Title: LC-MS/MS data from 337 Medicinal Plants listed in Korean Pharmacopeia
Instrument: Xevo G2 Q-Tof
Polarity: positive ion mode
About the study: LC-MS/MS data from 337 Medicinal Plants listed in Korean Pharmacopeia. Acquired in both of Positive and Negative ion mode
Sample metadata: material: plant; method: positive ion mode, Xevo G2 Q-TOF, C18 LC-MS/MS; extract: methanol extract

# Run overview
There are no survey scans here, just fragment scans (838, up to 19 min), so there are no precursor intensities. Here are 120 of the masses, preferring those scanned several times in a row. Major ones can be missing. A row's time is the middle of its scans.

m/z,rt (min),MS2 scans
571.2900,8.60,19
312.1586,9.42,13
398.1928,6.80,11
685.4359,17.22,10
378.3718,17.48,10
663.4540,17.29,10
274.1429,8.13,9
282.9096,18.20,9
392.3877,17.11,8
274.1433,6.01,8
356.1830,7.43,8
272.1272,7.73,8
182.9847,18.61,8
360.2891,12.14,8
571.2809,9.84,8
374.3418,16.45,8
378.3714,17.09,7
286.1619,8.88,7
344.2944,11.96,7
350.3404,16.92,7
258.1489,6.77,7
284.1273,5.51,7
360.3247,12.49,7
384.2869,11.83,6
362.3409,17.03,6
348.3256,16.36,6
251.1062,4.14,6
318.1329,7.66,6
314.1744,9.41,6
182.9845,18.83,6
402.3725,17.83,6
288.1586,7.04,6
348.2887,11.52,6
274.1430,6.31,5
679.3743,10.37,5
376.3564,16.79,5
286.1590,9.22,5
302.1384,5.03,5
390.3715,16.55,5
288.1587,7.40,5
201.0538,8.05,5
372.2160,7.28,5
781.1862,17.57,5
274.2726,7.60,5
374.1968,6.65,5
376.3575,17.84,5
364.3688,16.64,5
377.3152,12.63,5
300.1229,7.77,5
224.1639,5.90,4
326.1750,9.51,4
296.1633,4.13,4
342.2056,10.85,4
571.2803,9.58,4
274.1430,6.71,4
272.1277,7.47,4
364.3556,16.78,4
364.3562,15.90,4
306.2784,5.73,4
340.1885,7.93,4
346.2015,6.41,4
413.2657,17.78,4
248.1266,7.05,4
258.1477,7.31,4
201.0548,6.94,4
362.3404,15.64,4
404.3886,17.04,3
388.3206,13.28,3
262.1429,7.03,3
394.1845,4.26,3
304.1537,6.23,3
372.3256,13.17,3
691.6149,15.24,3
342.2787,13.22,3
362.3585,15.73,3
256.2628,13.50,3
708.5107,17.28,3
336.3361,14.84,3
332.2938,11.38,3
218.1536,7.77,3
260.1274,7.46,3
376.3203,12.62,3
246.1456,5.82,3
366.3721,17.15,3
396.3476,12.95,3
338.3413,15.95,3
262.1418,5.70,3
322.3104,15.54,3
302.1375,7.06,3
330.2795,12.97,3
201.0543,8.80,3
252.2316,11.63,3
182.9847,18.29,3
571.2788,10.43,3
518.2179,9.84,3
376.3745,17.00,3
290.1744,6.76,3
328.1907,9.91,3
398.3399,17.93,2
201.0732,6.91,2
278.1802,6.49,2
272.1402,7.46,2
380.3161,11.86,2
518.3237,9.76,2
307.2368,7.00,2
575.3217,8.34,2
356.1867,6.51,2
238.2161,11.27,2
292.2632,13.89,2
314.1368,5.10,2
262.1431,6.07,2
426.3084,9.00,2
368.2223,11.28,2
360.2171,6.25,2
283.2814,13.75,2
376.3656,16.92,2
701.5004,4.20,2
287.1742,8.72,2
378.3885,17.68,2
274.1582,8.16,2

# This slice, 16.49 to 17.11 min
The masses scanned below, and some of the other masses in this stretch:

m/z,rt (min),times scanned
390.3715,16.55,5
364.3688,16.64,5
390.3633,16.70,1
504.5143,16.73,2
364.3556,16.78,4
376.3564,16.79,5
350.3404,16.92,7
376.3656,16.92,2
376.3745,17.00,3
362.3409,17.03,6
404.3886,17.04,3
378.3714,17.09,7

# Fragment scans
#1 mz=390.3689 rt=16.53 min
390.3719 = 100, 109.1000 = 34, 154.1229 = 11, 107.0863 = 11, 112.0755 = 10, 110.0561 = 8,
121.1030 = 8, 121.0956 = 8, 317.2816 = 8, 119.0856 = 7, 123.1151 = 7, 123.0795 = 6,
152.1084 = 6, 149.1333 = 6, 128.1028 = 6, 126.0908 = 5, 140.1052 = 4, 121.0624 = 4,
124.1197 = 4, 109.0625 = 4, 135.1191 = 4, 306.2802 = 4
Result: By mass alone: 154.1229 C9H16NO+, 121.0956 C4H13N2O2+, 119.0856 C9H11+.

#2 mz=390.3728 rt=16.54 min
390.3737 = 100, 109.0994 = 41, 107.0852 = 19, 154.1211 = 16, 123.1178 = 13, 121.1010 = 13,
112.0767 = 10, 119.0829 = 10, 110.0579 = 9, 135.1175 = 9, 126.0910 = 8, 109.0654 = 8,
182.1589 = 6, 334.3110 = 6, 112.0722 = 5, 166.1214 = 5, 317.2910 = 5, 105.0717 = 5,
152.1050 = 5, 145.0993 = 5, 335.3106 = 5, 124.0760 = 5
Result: Tentative formulas, best first: C26H48NO+ 0.66. If right, neutral C26H47NO, [M+H]+. If C26H48NO+: assigned ions: 334.3110 C22H40NO+, 166.1214 C10H16NO+, 154.1211 C9H16NO+, 152.1050 C9H14NO+, 145.0993 C11H13+, 126.0910 C7H12NO+, 124.0760 C7H10NO+, 121.1010 C9H13+, 109.0994 C8H13+, 109.0654 C7H9O+, 107.0852 C8H11+. Mass differences fit C4H8 to 334.3110.

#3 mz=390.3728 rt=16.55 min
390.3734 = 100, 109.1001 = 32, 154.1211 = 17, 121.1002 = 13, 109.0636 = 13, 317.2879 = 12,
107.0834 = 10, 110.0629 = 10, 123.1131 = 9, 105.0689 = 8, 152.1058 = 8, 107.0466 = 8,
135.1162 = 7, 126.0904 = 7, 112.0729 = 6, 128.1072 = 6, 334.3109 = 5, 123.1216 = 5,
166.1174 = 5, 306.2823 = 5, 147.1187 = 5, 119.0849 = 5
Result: Tentative formulas, best first: C26H48NO+ 0.50. If right, neutral C26H47NO, [M+H]+. If C26H48NO+: peaks explained: 334.3109 C22H40NO+, 154.1211 C9H16NO+, 152.1058 C9H14NO+, 135.1162 C10H15+, 128.1072 C7H14NO+, 126.0904 C7H12NO+, 121.1002 C9H13+, 119.0849 C9H11+, 109.1001 C8H13+, 109.0636 C7H9O+, 105.0689 C8H9+. Mass differences fit C4H8 to 334.3109.

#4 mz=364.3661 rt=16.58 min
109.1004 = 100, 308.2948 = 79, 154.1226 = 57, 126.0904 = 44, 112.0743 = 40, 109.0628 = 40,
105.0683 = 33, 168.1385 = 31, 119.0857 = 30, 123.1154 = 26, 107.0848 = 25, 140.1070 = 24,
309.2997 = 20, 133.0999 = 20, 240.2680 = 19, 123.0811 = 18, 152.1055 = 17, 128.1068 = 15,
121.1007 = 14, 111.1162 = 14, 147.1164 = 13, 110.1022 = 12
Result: By mass alone: 154.1226 C9H16NO+, 147.1164 C11H15+, 140.1070 C8H14NO+, 123.0811 C8H11O+, 121.1007 C9H13+, 119.0857 C9H11+, 111.1162 C8H15+, 109.1004 C8H13+, 107.0848 C8H11+.

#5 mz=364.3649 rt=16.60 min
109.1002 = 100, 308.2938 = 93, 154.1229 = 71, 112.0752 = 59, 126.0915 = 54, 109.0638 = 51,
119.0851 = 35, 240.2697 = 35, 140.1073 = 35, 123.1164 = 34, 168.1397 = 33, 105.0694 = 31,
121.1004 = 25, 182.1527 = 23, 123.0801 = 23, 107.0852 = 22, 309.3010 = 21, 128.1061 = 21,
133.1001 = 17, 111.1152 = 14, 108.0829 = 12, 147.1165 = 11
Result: By mass alone: 154.1229 C9H16NO+, 147.1165 C11H15+, 140.1073 C8H14NO+, 126.0915 C7H12NO+, 123.1164 C9H15+, 121.1004 C9H13+, 119.0851 C9H11+, 111.1152 C8H15+, 107.0852 C8H11+, 105.0694 C8H9+.

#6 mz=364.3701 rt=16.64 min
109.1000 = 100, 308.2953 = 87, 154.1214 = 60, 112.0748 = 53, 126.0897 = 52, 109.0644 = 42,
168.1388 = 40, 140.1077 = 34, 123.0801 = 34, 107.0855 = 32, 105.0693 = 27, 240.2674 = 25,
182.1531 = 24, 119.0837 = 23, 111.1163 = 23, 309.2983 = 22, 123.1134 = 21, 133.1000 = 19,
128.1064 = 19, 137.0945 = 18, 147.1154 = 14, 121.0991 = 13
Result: By mass alone: 111.1163 C8H15+, 107.0855 C8H11+, 105.0693 C8H9+.

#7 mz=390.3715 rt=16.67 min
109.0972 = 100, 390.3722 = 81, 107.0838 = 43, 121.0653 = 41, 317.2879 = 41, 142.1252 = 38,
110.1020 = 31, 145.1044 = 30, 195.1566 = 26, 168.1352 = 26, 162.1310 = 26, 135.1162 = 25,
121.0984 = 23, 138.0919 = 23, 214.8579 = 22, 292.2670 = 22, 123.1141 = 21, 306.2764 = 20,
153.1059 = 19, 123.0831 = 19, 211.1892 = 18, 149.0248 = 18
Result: By mass alone: 138.0919 C8H12NO+, 135.1162 C10H15+.

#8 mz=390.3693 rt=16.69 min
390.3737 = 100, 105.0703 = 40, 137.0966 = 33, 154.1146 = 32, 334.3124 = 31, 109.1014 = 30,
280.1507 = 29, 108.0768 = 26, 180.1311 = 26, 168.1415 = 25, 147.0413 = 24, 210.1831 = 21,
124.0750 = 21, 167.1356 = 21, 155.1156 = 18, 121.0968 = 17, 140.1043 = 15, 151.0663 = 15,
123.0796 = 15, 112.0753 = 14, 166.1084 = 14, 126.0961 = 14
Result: By mass alone: 137.0966 C9H13O+, 109.1014 C8H13+, 105.0703 C8H9+.

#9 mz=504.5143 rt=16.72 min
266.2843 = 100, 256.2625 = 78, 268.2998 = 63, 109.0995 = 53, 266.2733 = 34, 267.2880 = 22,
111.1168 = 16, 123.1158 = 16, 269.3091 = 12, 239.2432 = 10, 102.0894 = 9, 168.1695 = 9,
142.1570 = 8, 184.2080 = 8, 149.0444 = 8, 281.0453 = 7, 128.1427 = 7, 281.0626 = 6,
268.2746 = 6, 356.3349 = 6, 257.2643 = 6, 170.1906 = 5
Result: Ion formula probably C34H66NO+. (p = 0.58).
Annotated peaks:
  268.2998 C18H38N+
  266.2843 C18H36N+
  256.2625 C16H34NO+
  170.1906 C11H24N+
  142.1570 C9H20N+
  128.1427 C8H18N+
  123.1158 C9H15+
  111.1168 C8H15+
  109.0995 C8H13+
  102.0894 C5H12NO+
Chance of each structure:
  N-[(E,2S,3R)-3-hydroxyoctadec-4-en-2-yl]hexadecanamide, CCCCCCCCCCCCCC=CC(O)C(C)NC(=O)CCCCCCCCCCCCCCC as [M+H-H2O]+, p=20%
  N-[(9Z,12Z)-octadeca-9,12-dienyl]hexadecanamide, CCCCCC=CCC=CCCCCCCCCNC(=O)CCCCCCCCCCCCCCC as [M+H]+, p=14%
  not listed, p=66%

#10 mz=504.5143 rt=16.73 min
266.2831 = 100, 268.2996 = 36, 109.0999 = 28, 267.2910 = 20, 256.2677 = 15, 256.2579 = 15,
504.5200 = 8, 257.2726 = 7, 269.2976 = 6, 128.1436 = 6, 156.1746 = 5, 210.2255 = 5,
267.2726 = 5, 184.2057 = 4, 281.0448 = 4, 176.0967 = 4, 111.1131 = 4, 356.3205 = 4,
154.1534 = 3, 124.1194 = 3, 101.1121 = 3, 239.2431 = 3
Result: Tentative formulas, best first: C34H66NO+ 0.68. If C34H66NO+: fragments: 268.2996 C18H38N+, 266.2831 C18H36N+, 184.2057 C12H26N+, 156.1746 C10H22N+, 128.1436 C8H18N+, 109.0999 C8H13+.

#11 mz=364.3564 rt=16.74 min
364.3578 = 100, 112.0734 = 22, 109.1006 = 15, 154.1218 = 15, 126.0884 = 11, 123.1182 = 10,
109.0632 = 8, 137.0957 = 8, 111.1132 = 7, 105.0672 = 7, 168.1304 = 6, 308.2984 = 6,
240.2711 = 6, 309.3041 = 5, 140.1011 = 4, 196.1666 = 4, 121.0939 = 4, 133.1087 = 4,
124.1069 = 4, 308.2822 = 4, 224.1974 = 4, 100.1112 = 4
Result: Ion formula probably C24H46NO+.

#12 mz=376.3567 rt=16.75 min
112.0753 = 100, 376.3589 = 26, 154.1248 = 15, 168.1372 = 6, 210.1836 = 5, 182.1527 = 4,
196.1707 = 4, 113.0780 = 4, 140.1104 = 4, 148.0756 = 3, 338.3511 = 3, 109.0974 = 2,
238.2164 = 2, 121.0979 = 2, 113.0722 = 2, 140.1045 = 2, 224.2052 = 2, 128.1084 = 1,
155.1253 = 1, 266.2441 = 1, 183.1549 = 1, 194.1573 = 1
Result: Likely the lipid FA 21:2 amide of pyrrolidine (C25H45NO, [M+H]+). (p = 0.76).
Annotated peaks:
  376.3589 C25H46NO+ precursor
  210.1836 C13H24NO+ (loss of C12H22)
  182.1527 C11H20NO+ (loss of C14H26)
  168.1372 C10H18NO+
  112.0753 C6H10NO+

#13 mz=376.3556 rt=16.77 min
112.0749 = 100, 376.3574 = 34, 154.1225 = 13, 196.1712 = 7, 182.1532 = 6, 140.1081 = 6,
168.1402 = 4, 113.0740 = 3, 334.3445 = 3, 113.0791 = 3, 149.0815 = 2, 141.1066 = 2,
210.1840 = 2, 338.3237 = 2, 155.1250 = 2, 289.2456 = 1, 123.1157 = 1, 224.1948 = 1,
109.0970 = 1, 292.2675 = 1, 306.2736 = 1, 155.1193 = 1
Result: Likely the lipid FA 21:2 amide of pyrrolidine (C25H45NO, [M+H]+). (p = 0.76).
Annotated peaks:
  376.3574 C25H46NO+ precursor
  182.1532 C11H20NO+ (loss of C14H26)
  154.1225 C9H16NO+
  112.0749 C6H10NO+

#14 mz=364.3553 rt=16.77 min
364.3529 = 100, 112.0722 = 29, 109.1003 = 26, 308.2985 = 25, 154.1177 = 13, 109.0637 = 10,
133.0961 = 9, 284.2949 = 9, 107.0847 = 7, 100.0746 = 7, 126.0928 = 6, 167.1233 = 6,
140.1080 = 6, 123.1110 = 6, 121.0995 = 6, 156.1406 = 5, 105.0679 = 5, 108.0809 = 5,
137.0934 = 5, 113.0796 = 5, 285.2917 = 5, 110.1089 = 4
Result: By mass alone: 109.1003 C8H13+, 108.0809 C7H10N+, 107.0847 C8H11+.

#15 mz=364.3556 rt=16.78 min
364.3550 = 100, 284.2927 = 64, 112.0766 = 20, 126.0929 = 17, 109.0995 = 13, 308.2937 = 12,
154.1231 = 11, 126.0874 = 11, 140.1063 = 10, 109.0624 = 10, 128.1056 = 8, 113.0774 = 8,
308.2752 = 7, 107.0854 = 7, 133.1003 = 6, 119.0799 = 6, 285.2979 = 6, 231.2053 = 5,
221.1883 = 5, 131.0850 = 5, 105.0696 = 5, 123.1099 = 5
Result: Mass differences fit C4H8 to 308.2937. By mass alone: 154.1231 C9H16NO+, 133.1003 C10H13+, 131.0850 C10H11+, 119.0799 C4H11N2O2+, 107.0854 C8H11+, 105.0696 C8H9+.

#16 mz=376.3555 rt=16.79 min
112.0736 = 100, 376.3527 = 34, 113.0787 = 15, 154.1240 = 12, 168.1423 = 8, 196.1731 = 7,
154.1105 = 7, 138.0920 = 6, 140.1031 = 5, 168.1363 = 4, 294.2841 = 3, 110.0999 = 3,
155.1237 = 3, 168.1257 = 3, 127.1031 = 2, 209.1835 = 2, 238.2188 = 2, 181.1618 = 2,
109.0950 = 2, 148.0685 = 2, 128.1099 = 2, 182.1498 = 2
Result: A weak lead: FA 20:2 amide of piperidine, C25H45NO, [M+H]+. This scan alone may not settle the call. (p = 0.57).
Annotated peaks:
  376.3527 C25H46NO+ precursor
  112.0736 C6H10NO+

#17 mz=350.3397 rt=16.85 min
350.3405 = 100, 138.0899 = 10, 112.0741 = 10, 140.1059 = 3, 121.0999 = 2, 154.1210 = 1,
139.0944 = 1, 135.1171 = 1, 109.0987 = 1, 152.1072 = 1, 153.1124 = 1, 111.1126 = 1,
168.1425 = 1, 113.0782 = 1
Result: A weak lead: FA 18:1 amide of piperidine, C23H43NO, [M+H]+. (p = 0.63).
Annotated peaks:
  350.3405 C23H44NO+ precursor
  154.1210 C9H16NO+ (loss of C14H28)
  152.1072 C9H14NO+ (loss of C14H30)
  140.1059 C8H14NO+
  138.0899 C8H12NO+
  135.1171 C10H15+
  121.0999 C9H13+
  112.0741 C6H10NO+

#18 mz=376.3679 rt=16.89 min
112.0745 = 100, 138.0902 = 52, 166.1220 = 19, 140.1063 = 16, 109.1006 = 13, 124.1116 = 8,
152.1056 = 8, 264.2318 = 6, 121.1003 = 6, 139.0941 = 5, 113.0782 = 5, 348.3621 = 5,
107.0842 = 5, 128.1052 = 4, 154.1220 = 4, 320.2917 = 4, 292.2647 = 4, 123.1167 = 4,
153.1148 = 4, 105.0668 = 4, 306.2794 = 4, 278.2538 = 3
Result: By mass alone: 124.1116 C8H14N+, 121.1003 C9H13+, 109.1006 C8H13+.

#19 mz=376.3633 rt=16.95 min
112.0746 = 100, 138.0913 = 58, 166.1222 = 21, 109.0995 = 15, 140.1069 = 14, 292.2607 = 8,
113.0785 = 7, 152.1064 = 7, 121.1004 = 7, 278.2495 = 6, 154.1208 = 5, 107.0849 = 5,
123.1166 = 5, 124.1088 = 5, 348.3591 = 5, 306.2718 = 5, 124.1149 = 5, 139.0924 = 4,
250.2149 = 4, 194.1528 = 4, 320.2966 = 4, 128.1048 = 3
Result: By mass alone: 138.0913 C8H12NO+, 123.1166 C9H15+, 121.1004 C9H13+, 107.0849 C8H11+.

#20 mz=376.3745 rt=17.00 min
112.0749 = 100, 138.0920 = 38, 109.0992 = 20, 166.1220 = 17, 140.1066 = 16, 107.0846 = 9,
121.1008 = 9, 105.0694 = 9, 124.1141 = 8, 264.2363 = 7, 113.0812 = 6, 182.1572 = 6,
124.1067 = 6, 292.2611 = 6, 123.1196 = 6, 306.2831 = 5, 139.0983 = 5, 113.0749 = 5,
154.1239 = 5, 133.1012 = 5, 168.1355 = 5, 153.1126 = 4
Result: By mass alone: 121.1008 C9H13+, 105.0694 C8H9+.

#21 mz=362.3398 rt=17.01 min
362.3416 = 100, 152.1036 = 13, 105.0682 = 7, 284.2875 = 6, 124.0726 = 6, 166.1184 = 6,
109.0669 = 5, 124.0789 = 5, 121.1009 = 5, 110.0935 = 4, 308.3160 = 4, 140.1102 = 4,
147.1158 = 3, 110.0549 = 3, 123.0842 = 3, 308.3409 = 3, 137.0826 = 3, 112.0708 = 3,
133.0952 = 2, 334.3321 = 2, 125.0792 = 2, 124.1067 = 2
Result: Ion formula probably C24H44NO+. This scan alone may not settle the call.

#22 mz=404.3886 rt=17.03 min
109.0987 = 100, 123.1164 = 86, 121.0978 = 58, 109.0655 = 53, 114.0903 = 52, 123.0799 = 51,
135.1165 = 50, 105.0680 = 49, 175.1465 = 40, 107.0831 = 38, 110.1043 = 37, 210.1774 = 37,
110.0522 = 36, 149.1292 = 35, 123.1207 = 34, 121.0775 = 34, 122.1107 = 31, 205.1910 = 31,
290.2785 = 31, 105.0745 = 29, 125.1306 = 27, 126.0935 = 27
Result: By mass alone: 135.1165 C10H15+, 125.1306 C9H17+, 123.1164 C9H15+, 109.0655 C7H9O+.

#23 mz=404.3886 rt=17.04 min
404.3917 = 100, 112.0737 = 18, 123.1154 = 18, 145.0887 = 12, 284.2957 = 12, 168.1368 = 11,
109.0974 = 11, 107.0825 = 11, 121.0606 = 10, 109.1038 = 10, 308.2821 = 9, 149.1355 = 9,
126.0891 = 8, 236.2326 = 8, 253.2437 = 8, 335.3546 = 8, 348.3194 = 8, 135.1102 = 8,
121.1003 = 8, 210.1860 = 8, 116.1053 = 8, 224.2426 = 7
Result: Tentative formulas, best first: C27H50NO+ 0.32. By mass alone: 121.1003 C9H13+.

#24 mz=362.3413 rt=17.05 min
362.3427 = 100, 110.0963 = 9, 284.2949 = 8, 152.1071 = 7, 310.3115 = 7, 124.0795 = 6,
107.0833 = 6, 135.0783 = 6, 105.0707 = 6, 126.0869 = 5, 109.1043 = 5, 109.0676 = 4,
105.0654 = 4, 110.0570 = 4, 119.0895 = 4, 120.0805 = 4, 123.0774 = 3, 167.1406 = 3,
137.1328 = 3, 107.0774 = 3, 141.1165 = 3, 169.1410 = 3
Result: Ion formula probably C24H44NO+.

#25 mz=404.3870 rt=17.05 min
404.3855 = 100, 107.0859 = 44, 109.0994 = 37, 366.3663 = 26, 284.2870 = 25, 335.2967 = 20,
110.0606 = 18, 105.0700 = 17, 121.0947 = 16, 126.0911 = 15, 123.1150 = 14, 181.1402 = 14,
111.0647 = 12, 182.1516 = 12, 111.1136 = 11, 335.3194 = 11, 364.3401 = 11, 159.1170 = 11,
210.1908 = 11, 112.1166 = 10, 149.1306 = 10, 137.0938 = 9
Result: Ion formula probably C27H50NO+.

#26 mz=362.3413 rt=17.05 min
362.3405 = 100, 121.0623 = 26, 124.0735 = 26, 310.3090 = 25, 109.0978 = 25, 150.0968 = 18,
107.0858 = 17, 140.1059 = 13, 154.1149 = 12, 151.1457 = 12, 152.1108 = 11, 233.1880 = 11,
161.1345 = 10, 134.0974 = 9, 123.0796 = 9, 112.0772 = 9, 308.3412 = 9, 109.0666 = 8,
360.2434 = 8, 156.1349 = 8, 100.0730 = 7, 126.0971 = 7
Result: Ion formula probably C24H44NO+.

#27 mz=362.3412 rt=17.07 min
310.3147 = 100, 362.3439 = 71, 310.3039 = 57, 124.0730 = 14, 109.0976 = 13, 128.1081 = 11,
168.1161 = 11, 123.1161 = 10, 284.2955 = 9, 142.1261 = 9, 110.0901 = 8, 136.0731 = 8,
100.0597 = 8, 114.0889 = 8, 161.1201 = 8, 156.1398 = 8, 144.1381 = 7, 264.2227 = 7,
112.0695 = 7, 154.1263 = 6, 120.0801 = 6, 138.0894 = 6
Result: By mass alone: 123.1161 C9H15+, 120.0801 C8H10N+.

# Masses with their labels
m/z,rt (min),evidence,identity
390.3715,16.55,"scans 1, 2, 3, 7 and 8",unassigned
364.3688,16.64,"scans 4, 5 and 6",unassigned
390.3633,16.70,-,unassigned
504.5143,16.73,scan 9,tentatively C34H66NO+
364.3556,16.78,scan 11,tentatively C24H46NO+
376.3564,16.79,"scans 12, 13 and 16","likely FA 21:2 amide of pyrrolidine, C25H45NO [M+H]+"
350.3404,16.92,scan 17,"tentatively FA 18:1 amide of piperidine, C23H43NO [M+H]+"
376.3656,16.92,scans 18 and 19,unassigned
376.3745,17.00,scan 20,unassigned
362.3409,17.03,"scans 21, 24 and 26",tentatively C24H44NO+
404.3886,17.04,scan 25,tentatively C27H50NO+
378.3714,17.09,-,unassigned